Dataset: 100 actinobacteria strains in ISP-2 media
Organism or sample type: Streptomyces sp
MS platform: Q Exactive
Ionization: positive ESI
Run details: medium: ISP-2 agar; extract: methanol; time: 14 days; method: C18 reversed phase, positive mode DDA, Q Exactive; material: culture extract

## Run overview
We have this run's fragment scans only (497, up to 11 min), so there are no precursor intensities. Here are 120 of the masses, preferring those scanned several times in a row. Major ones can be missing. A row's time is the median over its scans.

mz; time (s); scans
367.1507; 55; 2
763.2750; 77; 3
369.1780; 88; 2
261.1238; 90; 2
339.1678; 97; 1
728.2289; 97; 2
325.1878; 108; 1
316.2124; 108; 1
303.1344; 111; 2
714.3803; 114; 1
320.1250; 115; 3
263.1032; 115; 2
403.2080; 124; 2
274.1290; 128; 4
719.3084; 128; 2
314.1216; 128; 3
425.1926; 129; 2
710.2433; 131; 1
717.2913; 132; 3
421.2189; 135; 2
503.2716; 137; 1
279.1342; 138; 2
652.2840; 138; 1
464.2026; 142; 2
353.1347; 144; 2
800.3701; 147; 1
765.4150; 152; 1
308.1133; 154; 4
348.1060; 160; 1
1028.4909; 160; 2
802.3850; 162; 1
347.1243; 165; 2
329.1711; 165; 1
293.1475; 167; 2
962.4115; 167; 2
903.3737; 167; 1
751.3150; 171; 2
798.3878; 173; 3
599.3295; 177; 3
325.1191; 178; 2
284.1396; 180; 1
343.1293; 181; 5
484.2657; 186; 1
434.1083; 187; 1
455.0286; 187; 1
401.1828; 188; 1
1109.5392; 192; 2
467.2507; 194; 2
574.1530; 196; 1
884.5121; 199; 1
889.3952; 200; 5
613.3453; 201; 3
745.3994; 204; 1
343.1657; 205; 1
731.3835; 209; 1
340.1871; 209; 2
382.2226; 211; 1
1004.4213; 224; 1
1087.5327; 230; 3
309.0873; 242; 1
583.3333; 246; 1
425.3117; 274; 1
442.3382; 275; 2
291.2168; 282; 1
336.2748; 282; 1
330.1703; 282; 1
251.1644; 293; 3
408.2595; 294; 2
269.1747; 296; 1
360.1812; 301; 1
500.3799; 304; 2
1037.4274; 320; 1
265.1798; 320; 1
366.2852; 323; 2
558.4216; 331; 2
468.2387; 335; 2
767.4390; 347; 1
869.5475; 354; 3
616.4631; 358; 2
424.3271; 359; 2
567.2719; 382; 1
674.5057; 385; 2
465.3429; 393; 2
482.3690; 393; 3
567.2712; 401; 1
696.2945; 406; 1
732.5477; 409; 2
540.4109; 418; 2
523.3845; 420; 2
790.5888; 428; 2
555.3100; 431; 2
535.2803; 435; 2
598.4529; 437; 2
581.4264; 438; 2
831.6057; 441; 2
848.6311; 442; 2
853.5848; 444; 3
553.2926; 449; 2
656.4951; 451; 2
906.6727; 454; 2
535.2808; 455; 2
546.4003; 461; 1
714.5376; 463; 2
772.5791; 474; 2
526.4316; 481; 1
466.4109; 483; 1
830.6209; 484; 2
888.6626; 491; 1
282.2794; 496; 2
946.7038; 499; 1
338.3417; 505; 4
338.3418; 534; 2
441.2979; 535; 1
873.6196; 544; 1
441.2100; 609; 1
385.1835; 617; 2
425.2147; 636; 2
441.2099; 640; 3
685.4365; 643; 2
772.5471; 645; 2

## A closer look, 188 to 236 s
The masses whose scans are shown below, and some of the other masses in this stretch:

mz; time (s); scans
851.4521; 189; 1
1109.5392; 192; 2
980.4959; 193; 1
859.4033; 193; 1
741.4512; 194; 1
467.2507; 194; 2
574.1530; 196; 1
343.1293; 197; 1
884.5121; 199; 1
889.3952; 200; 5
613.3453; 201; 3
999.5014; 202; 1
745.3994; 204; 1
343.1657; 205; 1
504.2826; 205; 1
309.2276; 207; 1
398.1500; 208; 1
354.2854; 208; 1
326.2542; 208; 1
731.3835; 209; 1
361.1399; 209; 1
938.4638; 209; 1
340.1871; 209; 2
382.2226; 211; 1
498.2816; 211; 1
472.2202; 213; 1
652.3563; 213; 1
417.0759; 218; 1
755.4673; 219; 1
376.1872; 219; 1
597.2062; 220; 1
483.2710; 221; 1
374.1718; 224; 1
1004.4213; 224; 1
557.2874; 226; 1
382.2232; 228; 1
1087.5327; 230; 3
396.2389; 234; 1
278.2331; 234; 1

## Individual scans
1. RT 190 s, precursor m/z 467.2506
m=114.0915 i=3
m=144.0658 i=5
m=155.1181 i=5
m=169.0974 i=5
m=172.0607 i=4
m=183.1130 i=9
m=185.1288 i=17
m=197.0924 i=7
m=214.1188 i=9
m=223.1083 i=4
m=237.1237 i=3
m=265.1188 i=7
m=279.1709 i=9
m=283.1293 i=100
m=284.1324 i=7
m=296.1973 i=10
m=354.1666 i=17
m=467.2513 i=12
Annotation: Composition C22H35N4O7+; not identified further.

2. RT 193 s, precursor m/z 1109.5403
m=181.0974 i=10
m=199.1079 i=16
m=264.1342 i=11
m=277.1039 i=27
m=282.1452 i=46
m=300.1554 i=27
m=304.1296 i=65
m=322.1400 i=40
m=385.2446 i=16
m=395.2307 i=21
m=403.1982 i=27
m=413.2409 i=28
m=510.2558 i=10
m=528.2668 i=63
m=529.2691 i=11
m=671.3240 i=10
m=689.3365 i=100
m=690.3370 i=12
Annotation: No formula scored well. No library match.

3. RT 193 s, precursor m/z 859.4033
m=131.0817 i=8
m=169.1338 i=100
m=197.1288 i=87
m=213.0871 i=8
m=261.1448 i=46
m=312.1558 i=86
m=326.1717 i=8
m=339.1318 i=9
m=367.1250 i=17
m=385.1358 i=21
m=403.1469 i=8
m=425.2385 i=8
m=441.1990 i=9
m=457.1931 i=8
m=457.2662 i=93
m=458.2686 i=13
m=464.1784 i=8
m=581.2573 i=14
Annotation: Peaks explained: 385.1358 C15H21N4O8+, 312.1558 C14H22N3O5+, 197.1288 C10H17N2O2+, 169.1338 C9H17N2O+. Tentative composition C48H55N6O9+.

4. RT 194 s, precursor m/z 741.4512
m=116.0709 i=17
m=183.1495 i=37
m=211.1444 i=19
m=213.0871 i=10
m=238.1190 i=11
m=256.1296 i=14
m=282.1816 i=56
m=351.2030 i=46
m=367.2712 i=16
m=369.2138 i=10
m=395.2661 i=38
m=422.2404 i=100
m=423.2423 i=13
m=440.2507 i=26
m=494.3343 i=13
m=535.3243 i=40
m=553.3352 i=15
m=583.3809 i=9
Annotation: Low-mass fragments fit 116.0709 C5H10NO2+. No formula scored well. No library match.

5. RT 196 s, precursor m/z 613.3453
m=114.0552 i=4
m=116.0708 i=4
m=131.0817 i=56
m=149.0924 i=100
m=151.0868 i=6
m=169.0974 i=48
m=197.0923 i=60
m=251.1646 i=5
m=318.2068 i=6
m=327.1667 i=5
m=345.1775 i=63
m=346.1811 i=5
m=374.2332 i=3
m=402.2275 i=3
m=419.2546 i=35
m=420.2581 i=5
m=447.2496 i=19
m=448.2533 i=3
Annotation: Low-mass fragments fit 151.0868 C8H11N2O+, 131.0817 C5H11N2O2+. Formula candidates: C34H49N2O8+ 0.09; C29H49N4O10+ 0.08. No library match.

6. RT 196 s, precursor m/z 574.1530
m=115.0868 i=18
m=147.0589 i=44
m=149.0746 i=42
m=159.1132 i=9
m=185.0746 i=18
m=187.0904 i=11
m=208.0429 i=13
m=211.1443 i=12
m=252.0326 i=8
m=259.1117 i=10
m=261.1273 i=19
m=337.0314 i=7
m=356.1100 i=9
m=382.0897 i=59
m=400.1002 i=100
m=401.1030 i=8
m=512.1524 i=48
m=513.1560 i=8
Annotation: Low-mass fragments fit 115.0868 C5H11N2O+. Formula candidates: C19H32N3O15S+ 0.11. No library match.

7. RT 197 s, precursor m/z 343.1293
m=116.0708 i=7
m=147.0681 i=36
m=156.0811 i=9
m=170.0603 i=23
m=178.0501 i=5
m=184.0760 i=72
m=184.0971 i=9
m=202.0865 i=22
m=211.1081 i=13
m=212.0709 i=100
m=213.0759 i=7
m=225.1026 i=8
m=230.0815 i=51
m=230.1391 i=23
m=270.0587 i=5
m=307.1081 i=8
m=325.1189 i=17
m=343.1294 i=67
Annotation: Assigned product ions: 230.0815 C13H12NO3+, 212.0709 C13H10NO2+, 184.0760 C12H10NO+. Formula only (level 4): C18H18N2O5, [M+H]+.

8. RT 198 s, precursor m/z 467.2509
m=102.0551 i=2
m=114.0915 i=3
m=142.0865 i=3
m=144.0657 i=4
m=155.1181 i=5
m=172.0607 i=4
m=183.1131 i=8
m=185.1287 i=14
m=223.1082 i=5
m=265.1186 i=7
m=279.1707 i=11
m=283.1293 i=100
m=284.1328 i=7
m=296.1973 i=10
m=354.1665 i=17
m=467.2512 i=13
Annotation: Composition C22H35N4O7+; not identified further.

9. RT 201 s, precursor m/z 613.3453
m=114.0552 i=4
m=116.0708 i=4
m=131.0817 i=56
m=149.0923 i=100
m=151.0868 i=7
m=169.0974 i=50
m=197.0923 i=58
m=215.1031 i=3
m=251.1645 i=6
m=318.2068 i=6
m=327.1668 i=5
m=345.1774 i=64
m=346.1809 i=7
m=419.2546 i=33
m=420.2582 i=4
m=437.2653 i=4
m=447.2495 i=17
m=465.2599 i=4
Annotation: Low-mass fragments fit 151.0868 C8H11N2O+, 149.0923 C5H13N2O3+, 131.0817 C5H11N2O2+. Formula candidates: C34H49N2O8+ 0.10. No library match.

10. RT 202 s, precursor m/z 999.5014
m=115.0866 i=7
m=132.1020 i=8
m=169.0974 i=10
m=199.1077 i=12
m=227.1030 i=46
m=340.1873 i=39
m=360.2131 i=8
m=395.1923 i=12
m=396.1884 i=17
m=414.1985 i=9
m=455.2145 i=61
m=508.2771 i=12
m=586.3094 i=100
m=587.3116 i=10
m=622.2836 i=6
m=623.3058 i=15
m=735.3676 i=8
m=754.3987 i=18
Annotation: Low-mass fragments fit 132.1020 C6H14NO2+, 115.0866 C5H11N2O+. No formula scored well. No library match.

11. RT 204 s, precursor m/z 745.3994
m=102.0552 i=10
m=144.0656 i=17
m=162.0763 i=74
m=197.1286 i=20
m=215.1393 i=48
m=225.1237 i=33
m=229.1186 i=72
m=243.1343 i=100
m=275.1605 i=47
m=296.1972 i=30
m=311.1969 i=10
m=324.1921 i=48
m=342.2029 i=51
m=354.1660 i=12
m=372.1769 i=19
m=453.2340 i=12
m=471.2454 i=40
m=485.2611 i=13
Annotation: Low-mass fragments fit 144.0656 C6H10NO3+, 102.0552 C4H8NO2+. No formula scored well. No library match.

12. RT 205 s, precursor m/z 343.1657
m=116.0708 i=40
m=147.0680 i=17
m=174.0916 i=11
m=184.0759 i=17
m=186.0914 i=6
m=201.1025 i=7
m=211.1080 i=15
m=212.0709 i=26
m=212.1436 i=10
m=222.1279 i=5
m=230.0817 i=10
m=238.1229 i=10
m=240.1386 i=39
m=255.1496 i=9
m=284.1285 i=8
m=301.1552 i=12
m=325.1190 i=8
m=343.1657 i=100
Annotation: Precursor loses C2H2O to 301.1552. Low-mass fragments fit 116.0708 C5H10NO2+. Formula candidates: C19H23N2O4+ 0.72. If right, neutral C19H22N2O4, [M+H]+. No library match.

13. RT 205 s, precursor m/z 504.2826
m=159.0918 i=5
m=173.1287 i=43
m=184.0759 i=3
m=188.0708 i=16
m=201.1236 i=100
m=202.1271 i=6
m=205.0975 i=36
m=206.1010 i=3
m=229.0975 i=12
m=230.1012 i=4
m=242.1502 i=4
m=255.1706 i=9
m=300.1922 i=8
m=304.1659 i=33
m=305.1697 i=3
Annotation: Fragment formulas: 304.1659 C16H22N3O3+, 229.0975 C13H13N2O2+, 205.0975 C11H13N2O2+, 201.1236 C9H17N2O3+, 188.0708 C11H10NO2+, 173.1287 C8H17N2O2+. Likely formula C25H37N5O6 ([M+H]+, ion C25H38N5O6+).
Chance of each structure for C25H37N5O6 [M+H]+: 9% CC(C)C(NC(=O)C(N)C(C)O)C(=O)NC(C(=O)NC(Cc1c[nH]c2ccccc12)C(=O)O)C(C)C (in silico); 3% CC(C)CC(NC(=O)C(N)CO)C(=O)NC(C(=O)NC(Cc1c[nH]c2ccccc12)C(=O)O)C(C)C (in silico); 88% none of these

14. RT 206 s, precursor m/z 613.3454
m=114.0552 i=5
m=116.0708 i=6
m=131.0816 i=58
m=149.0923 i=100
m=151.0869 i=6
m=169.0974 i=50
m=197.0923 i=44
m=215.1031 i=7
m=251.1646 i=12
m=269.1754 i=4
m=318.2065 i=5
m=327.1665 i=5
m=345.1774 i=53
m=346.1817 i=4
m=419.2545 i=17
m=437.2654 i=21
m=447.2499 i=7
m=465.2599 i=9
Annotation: Low-mass fragments fit 169.0974 C8H13N2O2+, 151.0869 C8H11N2O+, 149.0923 C5H13N2O3+, 131.0816 C5H11N2O2+, 116.0708 C5H10NO2+. No formula scored well. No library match.

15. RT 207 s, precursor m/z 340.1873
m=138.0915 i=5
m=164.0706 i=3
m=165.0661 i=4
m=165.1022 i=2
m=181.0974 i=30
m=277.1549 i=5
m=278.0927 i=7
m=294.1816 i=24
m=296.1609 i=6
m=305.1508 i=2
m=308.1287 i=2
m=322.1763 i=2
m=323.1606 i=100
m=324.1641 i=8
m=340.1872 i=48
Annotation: Likely formula C16H25N3O5 ([M+H]+, ion C16H26N3O5+).

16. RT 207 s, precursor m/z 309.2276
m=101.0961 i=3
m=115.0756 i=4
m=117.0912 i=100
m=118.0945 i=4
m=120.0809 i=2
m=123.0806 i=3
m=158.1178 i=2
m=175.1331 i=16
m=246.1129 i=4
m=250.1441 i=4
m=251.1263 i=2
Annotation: Likely formula C15H32O6 ([M+H]+, ion C15H33O6+).
Chance of each structure for C15H32O6 [M+H]+: 20% PPG (5), CC(O)COC(C)COC(C)COC(C)COC(C)CO; 10% OCCCOCCCOCCCOCCCOCCCO; 8% CC(O)COCC(C)OC(C)COCC(C)OC(C)CO; 5% CC(O)COC(C)COCC(C)OCC(C)OCC(C)O; 3% CC(O)COCC(C)OCC(C)OCC(C)OCC(C)O (in silico); 54% none of these

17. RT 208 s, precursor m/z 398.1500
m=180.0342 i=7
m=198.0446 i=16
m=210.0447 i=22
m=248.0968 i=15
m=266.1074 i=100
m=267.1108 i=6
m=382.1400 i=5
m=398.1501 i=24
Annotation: Peaks explained: 266.1074 C11H16N5OS+, 248.0968 C11H14N5S+, 210.0447 C7H8N5OS+, 198.0446 C6H8N5OS+, 180.0342 C6H6N5S+. Likely formula C16H23N5O5S ([M+H]+, ion C16H24N5O5S+). Class: Purine nucleosides.
Chance of each structure for C16H23N5O5S [M+H]+: 8% 2-Methylthioribosyl-trans-zeatin, CSc1nc(NCC=C(C)CO)c2ncn(C3OC(CO)C(O)C3O)c2n1; 4% CC(C)=CCNc1nc(S(C)=O)nc2c1ncn2C1OC(CO)C(O)C1O (in silico); 88% none of these

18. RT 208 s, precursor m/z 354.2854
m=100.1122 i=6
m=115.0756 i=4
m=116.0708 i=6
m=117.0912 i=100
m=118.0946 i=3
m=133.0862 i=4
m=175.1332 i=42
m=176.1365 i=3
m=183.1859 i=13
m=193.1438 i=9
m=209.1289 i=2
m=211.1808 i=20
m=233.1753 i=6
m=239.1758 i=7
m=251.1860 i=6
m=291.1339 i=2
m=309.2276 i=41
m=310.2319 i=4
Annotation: Peaks explained: 309.2276 C15H33O6+, 251.1860 C12H27O5+, 193.1438 C9H21O4+, 175.1332 C9H19O3+, 117.0912 C6H13O2+, 115.0756 C6H11O2+. Likely formula C17H36O6 ([M+NH4]+, ion C17H40NO6+). Class: Organooxygen compounds.
Chance of each structure for C17H36O6 [M+NH4]+: 43% CCOCC(C)OCC(C)OCC(C)OCC(C)OCC(C)O; 11% CCOC(C)COC(C)COC(C)COC(C)COC(C)CO; 3% CCOCCCOCCCOCCCOCCCOCCCO (in silico); 43% none of these

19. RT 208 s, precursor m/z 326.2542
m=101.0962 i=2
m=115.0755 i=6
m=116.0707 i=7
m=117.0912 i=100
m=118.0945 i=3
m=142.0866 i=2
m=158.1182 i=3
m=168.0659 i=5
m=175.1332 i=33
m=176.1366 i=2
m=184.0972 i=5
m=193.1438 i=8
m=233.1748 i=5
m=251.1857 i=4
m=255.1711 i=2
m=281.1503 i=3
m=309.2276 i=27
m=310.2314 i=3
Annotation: Comes out with scan 16, and the two masses fit one molecule, C15H32O6, as [M+H]+ there and [M+NH4]+ here. Precursor loses NH3 to 309.2276. [M+NH4]+ of C15H32O6; a weak lead is PPG (5), CC(O)COC(C)COC(C)COC(C)COC(C)CO or something close to it.
Chance of each structure for C15H32O6 [M+NH4]+: 33% PPG (5), CC(O)COC(C)COC(C)COC(C)COC(C)CO; 22% OCCCOCCCOCCCOCCCOCCCO; 6% CC(O)COCC(C)OCC(C)OCC(C)OCC(C)O (in silico); 4% CC(O)COC(C)COCC(C)OCC(C)OCC(C)O; 3% CC(O)COCC(C)OC(C)COCC(C)OC(C)CO; 32% none of these

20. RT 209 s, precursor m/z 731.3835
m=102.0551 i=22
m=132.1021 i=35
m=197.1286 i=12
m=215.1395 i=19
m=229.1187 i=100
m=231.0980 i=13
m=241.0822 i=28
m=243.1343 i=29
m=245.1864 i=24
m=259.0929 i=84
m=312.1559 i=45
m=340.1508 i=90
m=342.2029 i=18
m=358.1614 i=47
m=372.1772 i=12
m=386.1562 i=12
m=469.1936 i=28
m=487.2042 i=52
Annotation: Tentative composition C32H55N6O13+.
Chance of each structure for C32H54N6O13 [M+H]+: 13% CC(C)CC(NC(=O)C(CCC(=O)O)NC(=O)C(CC(C)C)NC(=O)C(CCC(=O)O)NC(=O)C(CC(C)C)NC(=O)C(N)CC(=O)O)C(=O)O; 4% CC(C)CC(NC(=O)C(CC(C)C)NC(=O)C(CCC(=O)O)NC(=O)C(CCC(=O)O)NC(=O)C(N)C(C)C)C(=O)NC(CCC(=O)O)C(=O)O; 83% none of these

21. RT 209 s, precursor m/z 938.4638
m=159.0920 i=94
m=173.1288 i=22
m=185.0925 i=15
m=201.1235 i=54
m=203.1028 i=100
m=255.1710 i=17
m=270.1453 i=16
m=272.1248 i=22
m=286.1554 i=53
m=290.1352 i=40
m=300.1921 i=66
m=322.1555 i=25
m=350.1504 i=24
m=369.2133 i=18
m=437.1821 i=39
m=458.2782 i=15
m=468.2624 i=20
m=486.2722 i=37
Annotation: Low-mass fragments fit 159.0920 C10H11N2+. No formula scored well. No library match.

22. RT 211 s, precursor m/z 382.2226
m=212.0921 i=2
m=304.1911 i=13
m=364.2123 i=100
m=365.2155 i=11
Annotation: Assigned product ions: 364.2123 C20H30NO5+, 304.1911 C18H26NO3+. Composition C20H32NO6+; not identified further.

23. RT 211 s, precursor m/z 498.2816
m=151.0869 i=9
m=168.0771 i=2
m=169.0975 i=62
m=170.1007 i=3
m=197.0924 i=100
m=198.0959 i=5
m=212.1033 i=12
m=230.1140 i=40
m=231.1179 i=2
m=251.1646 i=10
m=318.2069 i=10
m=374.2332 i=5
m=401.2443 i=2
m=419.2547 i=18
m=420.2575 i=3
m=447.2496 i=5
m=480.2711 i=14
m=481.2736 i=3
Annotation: Precursor loses H2O to 480.2711. Formula candidates: C24H40N3O8+ 0.65. If right, neutral C24H39N3O8, [M+H]+. If C24H40N3O8+: fragments: 480.2711 C24H38N3O7+, 419.2547 C23H35N2O5+, 230.1140 C9H16N3O4+, 212.1033 C9H14N3O3+, 197.0924 C9H13N2O3+, 169.0975 C8H13N2O2+. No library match.

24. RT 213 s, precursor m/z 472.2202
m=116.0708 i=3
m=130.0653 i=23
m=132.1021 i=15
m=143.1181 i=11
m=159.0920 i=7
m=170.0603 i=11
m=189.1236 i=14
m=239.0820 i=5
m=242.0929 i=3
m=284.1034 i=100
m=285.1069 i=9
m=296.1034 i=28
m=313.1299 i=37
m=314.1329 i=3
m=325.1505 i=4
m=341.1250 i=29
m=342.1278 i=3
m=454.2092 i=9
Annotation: Likely formula C23H29N5O6 ([M+H]+, ion C23H30N5O6+).

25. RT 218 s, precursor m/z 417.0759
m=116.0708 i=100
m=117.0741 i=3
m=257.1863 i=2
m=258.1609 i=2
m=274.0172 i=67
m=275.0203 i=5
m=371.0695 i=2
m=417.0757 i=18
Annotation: Low-mass fragments fit 116.0708 C5H10NO2+. Formula candidates: C19H17N2O7S+ 0.48. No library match.

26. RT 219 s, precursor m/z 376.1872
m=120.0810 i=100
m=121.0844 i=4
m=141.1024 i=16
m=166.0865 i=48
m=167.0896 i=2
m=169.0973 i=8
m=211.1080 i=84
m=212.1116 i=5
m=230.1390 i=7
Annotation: Fragment formulas: 211.1080 C10H15N2O3+, 120.0810 C8H10N+. Likely formula C19H25N3O5 ([M+H]+, ion C19H26N3O5+).
Chance of each structure for C19H25N3O5 [M+H]+: 22% CC(C)CC1NC(=O)C(CC(=O)NC(Cc2ccccc2)C(=O)O)NC1=O (in silico); 78% none of these

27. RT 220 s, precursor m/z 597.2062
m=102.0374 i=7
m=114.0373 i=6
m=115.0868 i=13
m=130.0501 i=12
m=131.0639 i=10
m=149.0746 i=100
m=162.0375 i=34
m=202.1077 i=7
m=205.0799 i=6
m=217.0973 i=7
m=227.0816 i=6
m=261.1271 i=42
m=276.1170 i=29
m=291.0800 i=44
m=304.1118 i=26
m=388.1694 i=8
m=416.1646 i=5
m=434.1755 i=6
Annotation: Low-mass fragments fit 130.0501 C5H8NO3+, 115.0868 C5H11N2O+. Formula candidates: C34H33N2O6S+ 0.18. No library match.

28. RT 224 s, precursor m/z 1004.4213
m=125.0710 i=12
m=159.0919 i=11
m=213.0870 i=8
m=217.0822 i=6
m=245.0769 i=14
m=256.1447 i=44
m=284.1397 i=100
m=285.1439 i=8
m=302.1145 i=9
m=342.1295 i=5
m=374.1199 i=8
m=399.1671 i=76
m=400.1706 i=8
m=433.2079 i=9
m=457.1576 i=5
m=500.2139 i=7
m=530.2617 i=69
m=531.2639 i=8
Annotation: Low-mass fragments fit 159.0919 C10H11N2+, 125.0710 C6H9N2O+. No formula scored well. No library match.

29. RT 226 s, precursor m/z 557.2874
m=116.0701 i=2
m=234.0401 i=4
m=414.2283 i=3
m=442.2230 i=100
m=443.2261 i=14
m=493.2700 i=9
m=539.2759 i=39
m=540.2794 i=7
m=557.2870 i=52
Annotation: Precursor loses H2O to 539.2759. Formula candidates: C27H45N2O8S+ 0.13. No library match.

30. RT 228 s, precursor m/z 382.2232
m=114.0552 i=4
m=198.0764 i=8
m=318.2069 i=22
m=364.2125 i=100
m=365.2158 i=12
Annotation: Assigned ions: 364.2125 C20H30NO5+, 318.2069 C19H28NO3+, 198.0764 C9H12NO4+. Tentative composition C20H32NO6+.

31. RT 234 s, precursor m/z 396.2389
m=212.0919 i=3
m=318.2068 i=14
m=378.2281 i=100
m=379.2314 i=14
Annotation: Peaks explained: 378.2281 C21H32NO5+, 318.2068 C19H28NO3+. Tentative composition C21H34NO6+.

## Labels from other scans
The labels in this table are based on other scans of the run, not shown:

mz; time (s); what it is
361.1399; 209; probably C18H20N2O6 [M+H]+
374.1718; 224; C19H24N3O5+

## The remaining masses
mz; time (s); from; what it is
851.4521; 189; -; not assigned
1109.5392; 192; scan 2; not assigned
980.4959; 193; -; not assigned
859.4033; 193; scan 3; tentatively C48H55N6O9+
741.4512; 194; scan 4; not assigned
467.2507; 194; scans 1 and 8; C22H35N4O7+
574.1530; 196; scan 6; not assigned
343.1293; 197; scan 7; probably C18H18N2O5 [M+H]+
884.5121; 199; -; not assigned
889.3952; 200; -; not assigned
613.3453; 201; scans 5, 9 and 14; not assigned
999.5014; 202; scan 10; not assigned
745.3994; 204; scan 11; not assigned
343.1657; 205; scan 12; not assigned
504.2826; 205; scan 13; probably C25H37N5O6 [M+H]+
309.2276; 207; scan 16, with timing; probably [M+H]+ of the molecule that gives 326.2542 (tentatively PPG (5) or an isomer), usually a lab contaminant
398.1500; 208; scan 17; probably C16H23N5O5S [M+H]+
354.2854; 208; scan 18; probably C17H36O6 [M+NH4]+
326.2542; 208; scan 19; tentatively PPG (5) or an isomer, C15H32O6 [M+NH4]+, usually a lab contaminant
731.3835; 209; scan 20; tentatively C32H55N6O13+
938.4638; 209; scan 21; not assigned
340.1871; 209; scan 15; probably C16H25N3O5 [M+H]+
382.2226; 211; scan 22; C20H32NO6+
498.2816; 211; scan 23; not assigned
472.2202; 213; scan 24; probably C23H29N5O6 [M+H]+
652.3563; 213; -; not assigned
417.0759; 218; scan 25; not assigned
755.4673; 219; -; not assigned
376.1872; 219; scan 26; probably C19H25N3O5 [M+H]+
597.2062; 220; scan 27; not assigned
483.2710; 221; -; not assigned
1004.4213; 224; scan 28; not assigned
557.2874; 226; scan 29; not assigned
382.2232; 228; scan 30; tentatively C20H32NO6+
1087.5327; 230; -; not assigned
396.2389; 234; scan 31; tentatively C21H34NO6+
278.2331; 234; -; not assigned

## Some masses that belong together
- At 208 s, 2 masses probably come from one molecule, tentatively PPG (5) or an isomer (C15H32O6), usually a lab contaminant: 326.2542 [M+NH4]+ and 309.2276 [M+H]+.